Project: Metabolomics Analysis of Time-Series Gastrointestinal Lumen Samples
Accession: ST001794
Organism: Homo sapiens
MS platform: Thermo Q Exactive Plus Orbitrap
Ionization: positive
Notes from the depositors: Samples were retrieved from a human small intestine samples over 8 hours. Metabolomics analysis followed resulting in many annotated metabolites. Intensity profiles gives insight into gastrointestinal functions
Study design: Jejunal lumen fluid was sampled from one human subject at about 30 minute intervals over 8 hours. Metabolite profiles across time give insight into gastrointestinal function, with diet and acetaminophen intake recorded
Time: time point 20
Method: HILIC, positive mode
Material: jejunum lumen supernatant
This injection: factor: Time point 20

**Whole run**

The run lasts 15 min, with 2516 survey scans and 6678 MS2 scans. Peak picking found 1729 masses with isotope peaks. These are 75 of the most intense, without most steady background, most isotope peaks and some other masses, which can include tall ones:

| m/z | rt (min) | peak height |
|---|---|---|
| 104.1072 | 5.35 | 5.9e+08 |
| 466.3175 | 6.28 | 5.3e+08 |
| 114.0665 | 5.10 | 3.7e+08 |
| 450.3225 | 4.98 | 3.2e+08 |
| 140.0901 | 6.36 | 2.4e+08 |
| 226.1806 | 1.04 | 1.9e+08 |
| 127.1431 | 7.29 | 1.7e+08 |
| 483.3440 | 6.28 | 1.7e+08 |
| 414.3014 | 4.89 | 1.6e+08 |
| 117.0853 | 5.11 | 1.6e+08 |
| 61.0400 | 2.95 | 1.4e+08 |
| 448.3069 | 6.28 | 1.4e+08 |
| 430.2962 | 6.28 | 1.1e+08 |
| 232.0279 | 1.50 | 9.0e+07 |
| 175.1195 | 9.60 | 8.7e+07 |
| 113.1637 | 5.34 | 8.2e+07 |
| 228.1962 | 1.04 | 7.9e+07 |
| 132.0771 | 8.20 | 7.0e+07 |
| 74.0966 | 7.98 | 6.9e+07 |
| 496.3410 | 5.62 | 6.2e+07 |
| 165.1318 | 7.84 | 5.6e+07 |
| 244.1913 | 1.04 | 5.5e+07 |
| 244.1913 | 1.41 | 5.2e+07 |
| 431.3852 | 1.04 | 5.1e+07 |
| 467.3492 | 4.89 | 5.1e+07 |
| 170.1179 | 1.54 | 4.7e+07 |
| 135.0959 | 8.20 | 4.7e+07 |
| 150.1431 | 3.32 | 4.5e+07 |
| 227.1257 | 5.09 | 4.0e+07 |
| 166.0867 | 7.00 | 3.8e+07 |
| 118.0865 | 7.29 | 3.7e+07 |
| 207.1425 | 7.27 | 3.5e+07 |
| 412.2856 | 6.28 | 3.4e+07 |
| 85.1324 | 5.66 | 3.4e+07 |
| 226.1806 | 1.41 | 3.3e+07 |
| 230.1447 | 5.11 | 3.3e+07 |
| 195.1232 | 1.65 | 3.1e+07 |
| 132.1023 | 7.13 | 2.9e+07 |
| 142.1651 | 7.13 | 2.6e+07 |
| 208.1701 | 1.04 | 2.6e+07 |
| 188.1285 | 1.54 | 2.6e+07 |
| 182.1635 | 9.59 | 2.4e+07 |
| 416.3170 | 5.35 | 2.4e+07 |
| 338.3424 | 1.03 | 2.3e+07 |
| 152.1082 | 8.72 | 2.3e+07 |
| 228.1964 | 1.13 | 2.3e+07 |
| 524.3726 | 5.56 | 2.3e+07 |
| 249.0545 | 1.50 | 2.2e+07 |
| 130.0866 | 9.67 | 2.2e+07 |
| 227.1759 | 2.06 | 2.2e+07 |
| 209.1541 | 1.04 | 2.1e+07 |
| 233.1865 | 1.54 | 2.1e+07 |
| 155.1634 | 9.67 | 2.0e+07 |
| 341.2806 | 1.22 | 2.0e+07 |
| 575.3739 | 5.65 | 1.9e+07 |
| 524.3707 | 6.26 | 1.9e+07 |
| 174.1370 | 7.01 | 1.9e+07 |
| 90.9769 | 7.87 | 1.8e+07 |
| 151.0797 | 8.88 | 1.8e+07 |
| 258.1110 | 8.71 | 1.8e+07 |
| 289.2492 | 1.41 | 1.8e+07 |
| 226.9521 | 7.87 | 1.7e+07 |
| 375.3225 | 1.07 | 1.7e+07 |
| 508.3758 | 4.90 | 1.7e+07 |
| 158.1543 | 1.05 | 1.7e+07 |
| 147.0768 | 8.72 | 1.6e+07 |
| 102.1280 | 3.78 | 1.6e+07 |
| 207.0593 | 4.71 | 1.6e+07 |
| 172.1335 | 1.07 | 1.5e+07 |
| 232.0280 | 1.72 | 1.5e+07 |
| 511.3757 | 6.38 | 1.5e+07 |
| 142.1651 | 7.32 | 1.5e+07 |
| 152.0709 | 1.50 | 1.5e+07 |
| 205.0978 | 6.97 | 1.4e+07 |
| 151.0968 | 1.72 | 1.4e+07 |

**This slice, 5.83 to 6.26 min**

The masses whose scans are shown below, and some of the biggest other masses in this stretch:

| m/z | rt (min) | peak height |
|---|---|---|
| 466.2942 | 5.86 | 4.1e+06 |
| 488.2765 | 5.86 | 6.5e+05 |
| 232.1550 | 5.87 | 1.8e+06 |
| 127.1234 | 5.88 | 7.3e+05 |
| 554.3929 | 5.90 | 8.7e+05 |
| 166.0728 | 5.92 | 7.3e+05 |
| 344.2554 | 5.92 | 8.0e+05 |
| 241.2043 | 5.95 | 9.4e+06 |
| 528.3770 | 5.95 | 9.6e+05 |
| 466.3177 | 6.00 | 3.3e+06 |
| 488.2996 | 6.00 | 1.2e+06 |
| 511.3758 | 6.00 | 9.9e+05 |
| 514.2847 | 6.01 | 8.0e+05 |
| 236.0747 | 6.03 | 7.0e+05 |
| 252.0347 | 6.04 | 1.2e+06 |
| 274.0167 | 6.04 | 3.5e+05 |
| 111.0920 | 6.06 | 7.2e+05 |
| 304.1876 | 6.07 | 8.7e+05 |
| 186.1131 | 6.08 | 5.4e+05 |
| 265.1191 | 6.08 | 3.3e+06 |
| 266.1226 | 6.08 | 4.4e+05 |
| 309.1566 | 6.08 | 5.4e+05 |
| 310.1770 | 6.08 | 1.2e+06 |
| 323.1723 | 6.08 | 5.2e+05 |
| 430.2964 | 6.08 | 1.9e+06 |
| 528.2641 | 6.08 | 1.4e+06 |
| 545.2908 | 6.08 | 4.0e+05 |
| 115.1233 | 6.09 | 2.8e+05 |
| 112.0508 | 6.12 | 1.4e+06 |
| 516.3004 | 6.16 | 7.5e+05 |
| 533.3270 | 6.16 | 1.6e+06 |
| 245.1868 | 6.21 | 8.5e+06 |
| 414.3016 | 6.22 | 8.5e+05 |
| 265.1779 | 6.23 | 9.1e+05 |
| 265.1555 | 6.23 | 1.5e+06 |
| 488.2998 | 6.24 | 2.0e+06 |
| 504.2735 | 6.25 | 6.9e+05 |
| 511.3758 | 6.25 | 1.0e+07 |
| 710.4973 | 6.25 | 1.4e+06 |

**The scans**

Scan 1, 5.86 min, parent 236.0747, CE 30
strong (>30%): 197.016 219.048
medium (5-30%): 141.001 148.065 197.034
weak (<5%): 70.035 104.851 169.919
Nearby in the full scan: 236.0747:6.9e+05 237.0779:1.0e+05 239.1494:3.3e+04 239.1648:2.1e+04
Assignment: Best ion formula, uncertain: C12H14NO2S+. Estimated probability 0.75.
Annotated peaks:
  219.048 C12H11O2S+
  141.001 C6H5O2S+

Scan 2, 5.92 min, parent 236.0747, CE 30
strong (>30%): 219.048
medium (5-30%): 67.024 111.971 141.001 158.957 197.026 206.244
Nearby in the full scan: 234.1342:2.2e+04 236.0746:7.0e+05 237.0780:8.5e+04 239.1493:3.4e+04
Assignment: Best ion formula, uncertain: C12H14NO2S+. Estimated probability 0.71.
Annotated peaks:
  219.048 C12H11O2S+
  141.001 C6H5O2S+

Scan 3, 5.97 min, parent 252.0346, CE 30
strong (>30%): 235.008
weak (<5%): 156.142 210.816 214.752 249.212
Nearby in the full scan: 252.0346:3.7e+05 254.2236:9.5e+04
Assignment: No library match. Ranked ion formulas (unconfirmed): C13H12Cl2N+ 0.58. Top candidate: [M+H]+ of C13H11Cl2N. Losses from the precursor: NH3 to 235.008.

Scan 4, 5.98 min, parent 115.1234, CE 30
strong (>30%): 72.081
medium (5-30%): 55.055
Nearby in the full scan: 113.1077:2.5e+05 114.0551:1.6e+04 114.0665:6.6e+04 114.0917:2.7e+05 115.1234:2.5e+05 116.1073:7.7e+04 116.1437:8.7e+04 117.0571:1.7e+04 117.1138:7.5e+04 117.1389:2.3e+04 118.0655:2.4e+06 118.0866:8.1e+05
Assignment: Ion C6H15N2+, likely [M+H]+ of C6H14N2; structure open. Estimated probability 0.73.
Candidates for C6H14N2 [M+H]+, with the chance of each:
  2,4,5-trimethylimidazolidine, CC1NC(C)C(C)N1, p=4%
  2-methyl-1,3-diazepane, CC1NCCCCN1, p=4%
  N'-ethenylbutane-1,4-diamine, C=CNCCCCN, p=4%
  2-(aziridin-1-yl)-2-methylpropan-1-amine, CC(C)(CN)N1CC1, p=3%
  none of these, p=85%
Annotated peaks:
  72.081 C4H10N+
  55.055 C4H7+

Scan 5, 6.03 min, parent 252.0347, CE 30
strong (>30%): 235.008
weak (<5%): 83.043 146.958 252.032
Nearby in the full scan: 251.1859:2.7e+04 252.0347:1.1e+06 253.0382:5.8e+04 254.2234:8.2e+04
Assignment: Best ion formula, uncertain: C13H12Cl2N+. Estimated probability 0.53.
Annotated peaks:
  252.032 C13H12Cl2N+ precursor
  235.008 C13H9Cl2+

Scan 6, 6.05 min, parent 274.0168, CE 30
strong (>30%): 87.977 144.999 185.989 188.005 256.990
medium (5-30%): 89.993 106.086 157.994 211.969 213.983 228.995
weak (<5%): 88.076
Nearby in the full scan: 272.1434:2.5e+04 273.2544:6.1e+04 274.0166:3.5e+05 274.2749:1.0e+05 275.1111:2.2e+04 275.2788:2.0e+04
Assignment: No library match. No confident formula. Losses from the precursor: NH3 to 256.990, CH3NO to 228.995.

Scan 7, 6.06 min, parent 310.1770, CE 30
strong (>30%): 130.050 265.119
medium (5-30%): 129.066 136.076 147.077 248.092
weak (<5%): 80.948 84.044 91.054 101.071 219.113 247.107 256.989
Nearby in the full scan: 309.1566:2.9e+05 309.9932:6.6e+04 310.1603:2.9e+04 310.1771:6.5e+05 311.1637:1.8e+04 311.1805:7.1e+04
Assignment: Best ion formula, uncertain: C15H24N3O4+. Estimated probability 0.89.
Annotated peaks:
  265.119 C13H17N2O4+
  147.077 C5H11N2O3+
  136.076 C8H10NO+
  130.050 C5H8NO3+
  129.066 C5H9N2O2+
  91.054 C7H7+
  84.044 C4H6NO+

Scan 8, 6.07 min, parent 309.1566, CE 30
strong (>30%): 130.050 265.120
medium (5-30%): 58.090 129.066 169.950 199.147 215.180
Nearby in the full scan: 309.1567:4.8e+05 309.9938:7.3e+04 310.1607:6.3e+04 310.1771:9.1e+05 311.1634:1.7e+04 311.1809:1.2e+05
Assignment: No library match. No confident formula. Low-mass fragments fit 130.050 C5H8NO3+, 129.066 C5H9N2O2+.

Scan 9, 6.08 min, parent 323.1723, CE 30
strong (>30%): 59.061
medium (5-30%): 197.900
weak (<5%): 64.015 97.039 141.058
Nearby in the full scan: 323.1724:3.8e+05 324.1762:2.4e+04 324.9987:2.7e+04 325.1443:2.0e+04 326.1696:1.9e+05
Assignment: Best ion formula, uncertain: C15H23N4O4+. This ion alone may not settle the call. Estimated probability 0.67.
Annotated peaks:
  59.061 C2H7N2+

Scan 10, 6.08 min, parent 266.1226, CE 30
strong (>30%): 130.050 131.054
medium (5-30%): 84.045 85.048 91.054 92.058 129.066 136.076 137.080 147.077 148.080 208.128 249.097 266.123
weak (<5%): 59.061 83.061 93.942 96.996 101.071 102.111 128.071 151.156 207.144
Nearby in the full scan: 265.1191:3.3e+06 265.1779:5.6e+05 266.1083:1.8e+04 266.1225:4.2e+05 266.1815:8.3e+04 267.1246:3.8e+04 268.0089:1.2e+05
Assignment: Likely Phenylacetylglutamine, NC(=O)CCC(NC(=O)Cc1ccccc1)C(=O)O (C13H16N2O4, [M+H]+). Estimated probability 0.77. Class: Carboxylic acids and derivatives. What was isolated is the M+1 isotope of that ion.

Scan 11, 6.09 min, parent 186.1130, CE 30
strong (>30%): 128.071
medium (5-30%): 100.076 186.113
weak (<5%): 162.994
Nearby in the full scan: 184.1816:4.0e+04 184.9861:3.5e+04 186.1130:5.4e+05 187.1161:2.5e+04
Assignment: Ion C9H16NO3+, likely [M+H]+ of C9H15NO3; structure open. Estimated probability 0.72.
Annotated peaks:
  186.113 C9H16NO3+ precursor
  128.071 C6H10NO2+
  100.076 C5H10NO+

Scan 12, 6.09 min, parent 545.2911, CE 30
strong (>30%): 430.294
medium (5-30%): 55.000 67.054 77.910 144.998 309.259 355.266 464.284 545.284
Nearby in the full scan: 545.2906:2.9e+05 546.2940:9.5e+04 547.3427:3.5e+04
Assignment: Best ion formula, uncertain: C26H45N2O8S+. This ion alone may not settle the call. Estimated probability 0.82.
Annotated peaks:
  355.266 C21H39O2S+
  309.259 C23H33+
  67.054 C5H7+

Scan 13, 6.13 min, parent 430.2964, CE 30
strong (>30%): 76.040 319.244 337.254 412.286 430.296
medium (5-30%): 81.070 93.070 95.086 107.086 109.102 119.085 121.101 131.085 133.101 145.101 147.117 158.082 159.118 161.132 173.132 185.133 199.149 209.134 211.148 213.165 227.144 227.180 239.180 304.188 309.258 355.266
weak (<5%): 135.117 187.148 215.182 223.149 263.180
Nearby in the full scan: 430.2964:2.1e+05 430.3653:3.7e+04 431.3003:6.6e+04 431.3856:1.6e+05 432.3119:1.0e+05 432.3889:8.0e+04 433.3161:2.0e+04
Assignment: Ion formula C26H40NO4+; adduct and structure open. Estimated probability 1.00. Class: Steroids and steroid derivatives.
Annotated peaks:
  430.296 C26H40NO4+ precursor
  412.286 C26H38NO3+
  337.254 C24H33O+
  319.244 C24H31+
  309.258 C23H33+
  239.180 C18H23+
  227.180 C17H23+
  227.144 C16H19O+
  223.149 C17H19+
  213.165 C16H21+
  211.148 C16H19+
  209.134 C16H17+
  199.149 C15H19+
  187.148 C14H19+
  185.133 C14H17+
  173.132 C13H17+
  161.132 C12H17+
  159.118 C12H15+
  158.082 C7H12NO3+
  147.117 C11H15+
  145.101 C11H13+
  135.117 C10H15+
  133.101 C10H13+
  131.085 C10H11+
  121.101 C9H13+
  119.085 C9H11+
  109.102 C8H13+
  107.086 C8H11+
  95.086 C7H11+
  93.070 C7H9+
  81.070 C6H9+
  76.040 C2H6NO2+

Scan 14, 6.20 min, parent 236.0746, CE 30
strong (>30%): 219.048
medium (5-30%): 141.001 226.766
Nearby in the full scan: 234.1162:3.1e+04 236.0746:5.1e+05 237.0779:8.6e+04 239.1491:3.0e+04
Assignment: Ion formula C12H14NO2S+; adduct and structure open. Estimated probability 1.00.
Annotated peaks:
  219.048 C12H11O2S+
  141.001 C6H5O2S+

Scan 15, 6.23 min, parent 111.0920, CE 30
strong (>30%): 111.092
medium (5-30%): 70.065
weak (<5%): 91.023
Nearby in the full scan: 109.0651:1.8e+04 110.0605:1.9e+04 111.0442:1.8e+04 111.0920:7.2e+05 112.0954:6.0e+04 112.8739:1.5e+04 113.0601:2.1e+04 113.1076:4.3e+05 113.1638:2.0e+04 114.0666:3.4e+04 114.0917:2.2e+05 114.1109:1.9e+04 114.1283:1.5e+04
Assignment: Ion formula C6H11N2+; adduct and structure open. This scan alone may not settle the call. Estimated probability 0.97.
Annotated peaks:
  111.092 C6H11N2+ precursor
  70.065 C4H8N+

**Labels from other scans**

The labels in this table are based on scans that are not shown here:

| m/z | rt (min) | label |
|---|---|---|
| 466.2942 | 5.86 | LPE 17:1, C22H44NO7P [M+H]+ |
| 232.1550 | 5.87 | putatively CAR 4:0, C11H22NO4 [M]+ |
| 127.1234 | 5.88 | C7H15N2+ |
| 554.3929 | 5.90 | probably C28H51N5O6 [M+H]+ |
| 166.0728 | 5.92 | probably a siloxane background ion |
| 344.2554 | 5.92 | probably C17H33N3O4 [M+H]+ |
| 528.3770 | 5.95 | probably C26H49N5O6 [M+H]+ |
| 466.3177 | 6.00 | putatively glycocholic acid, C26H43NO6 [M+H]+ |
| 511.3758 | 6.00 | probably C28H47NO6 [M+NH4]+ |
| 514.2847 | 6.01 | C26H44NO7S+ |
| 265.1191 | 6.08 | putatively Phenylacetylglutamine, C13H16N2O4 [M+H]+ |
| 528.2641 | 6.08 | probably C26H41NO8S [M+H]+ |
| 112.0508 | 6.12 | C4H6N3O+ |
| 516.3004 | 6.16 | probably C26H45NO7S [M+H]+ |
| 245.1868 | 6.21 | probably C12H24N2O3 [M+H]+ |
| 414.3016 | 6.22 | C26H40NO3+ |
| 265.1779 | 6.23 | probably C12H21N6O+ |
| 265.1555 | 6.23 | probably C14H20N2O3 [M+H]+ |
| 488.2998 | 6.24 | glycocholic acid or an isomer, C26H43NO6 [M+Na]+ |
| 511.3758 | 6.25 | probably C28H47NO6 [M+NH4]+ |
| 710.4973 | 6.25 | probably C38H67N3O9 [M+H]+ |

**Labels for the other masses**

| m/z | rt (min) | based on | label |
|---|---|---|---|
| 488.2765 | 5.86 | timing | probably [M+Na]+ of the molecule that gives 466.2942 (LPE 17:1) |
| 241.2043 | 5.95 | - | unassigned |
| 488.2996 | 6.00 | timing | probably [M+Na]+ of the molecule that gives 466.3177 (putatively glycocholic acid) |
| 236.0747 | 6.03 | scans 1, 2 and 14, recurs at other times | tentatively C12H14NO2S+ (perhaps background, or a peak's tail) |
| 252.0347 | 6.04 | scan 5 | tentatively C13H12Cl2N+ |
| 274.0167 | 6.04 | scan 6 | unassigned |
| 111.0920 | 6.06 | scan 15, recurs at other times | probably C6H11N2+ (perhaps background, or a peak's tail) |
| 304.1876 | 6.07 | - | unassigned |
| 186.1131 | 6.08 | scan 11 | probably C9H15NO3 [M+H]+ |
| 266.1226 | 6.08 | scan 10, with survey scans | probably an isotope peak of 265.1191 |
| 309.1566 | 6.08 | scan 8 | unassigned |
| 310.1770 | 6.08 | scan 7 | tentatively C15H24N3O4+ |
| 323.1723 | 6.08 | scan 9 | tentatively C15H23N4O4+ |
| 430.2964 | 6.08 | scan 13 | C26H40NO4+ |
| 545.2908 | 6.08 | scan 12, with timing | probably [M+NH4]+ of the molecule that gives 528.2641 (C26H41NO8S) |
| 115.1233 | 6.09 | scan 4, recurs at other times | probably C6H14N2 [M+H]+ (perhaps background, or a peak's tail) |
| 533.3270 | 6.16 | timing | probably [M+NH4]+ of the molecule that gives 516.3004 (C26H45NO7S) |
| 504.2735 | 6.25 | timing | probably [M+K]+ of the molecule that gives 488.2998 (glycocholic acid or an isomer) |

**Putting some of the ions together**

- At 5.86 min, 2 masses probably come from one molecule, LPE 17:1 (C22H44NO7P): 466.2942 [M+H]+ and 488.2765 [M+Na]+.
- At 6.00 min, 2 masses probably come from one molecule, putatively glycocholic acid (C26H43NO6): 466.3177 [M+H]+ and 488.2996 [M+Na]+.
- At 6.08 min, 2 masses probably come from one molecule, C26H41NO8S: 528.2641 [M+H]+ and 545.2908 [M+NH4]+.
- At 6.16 min, 2 masses probably come from one molecule, C26H45NO7S: 516.3004 [M+H]+ and 533.3270 [M+NH4]+.
- At 6.24 min, 2 masses probably come from one molecule, glycocholic acid or an isomer (C26H43NO6): 488.2998 [M+Na]+ and 504.2735 [M+K]+.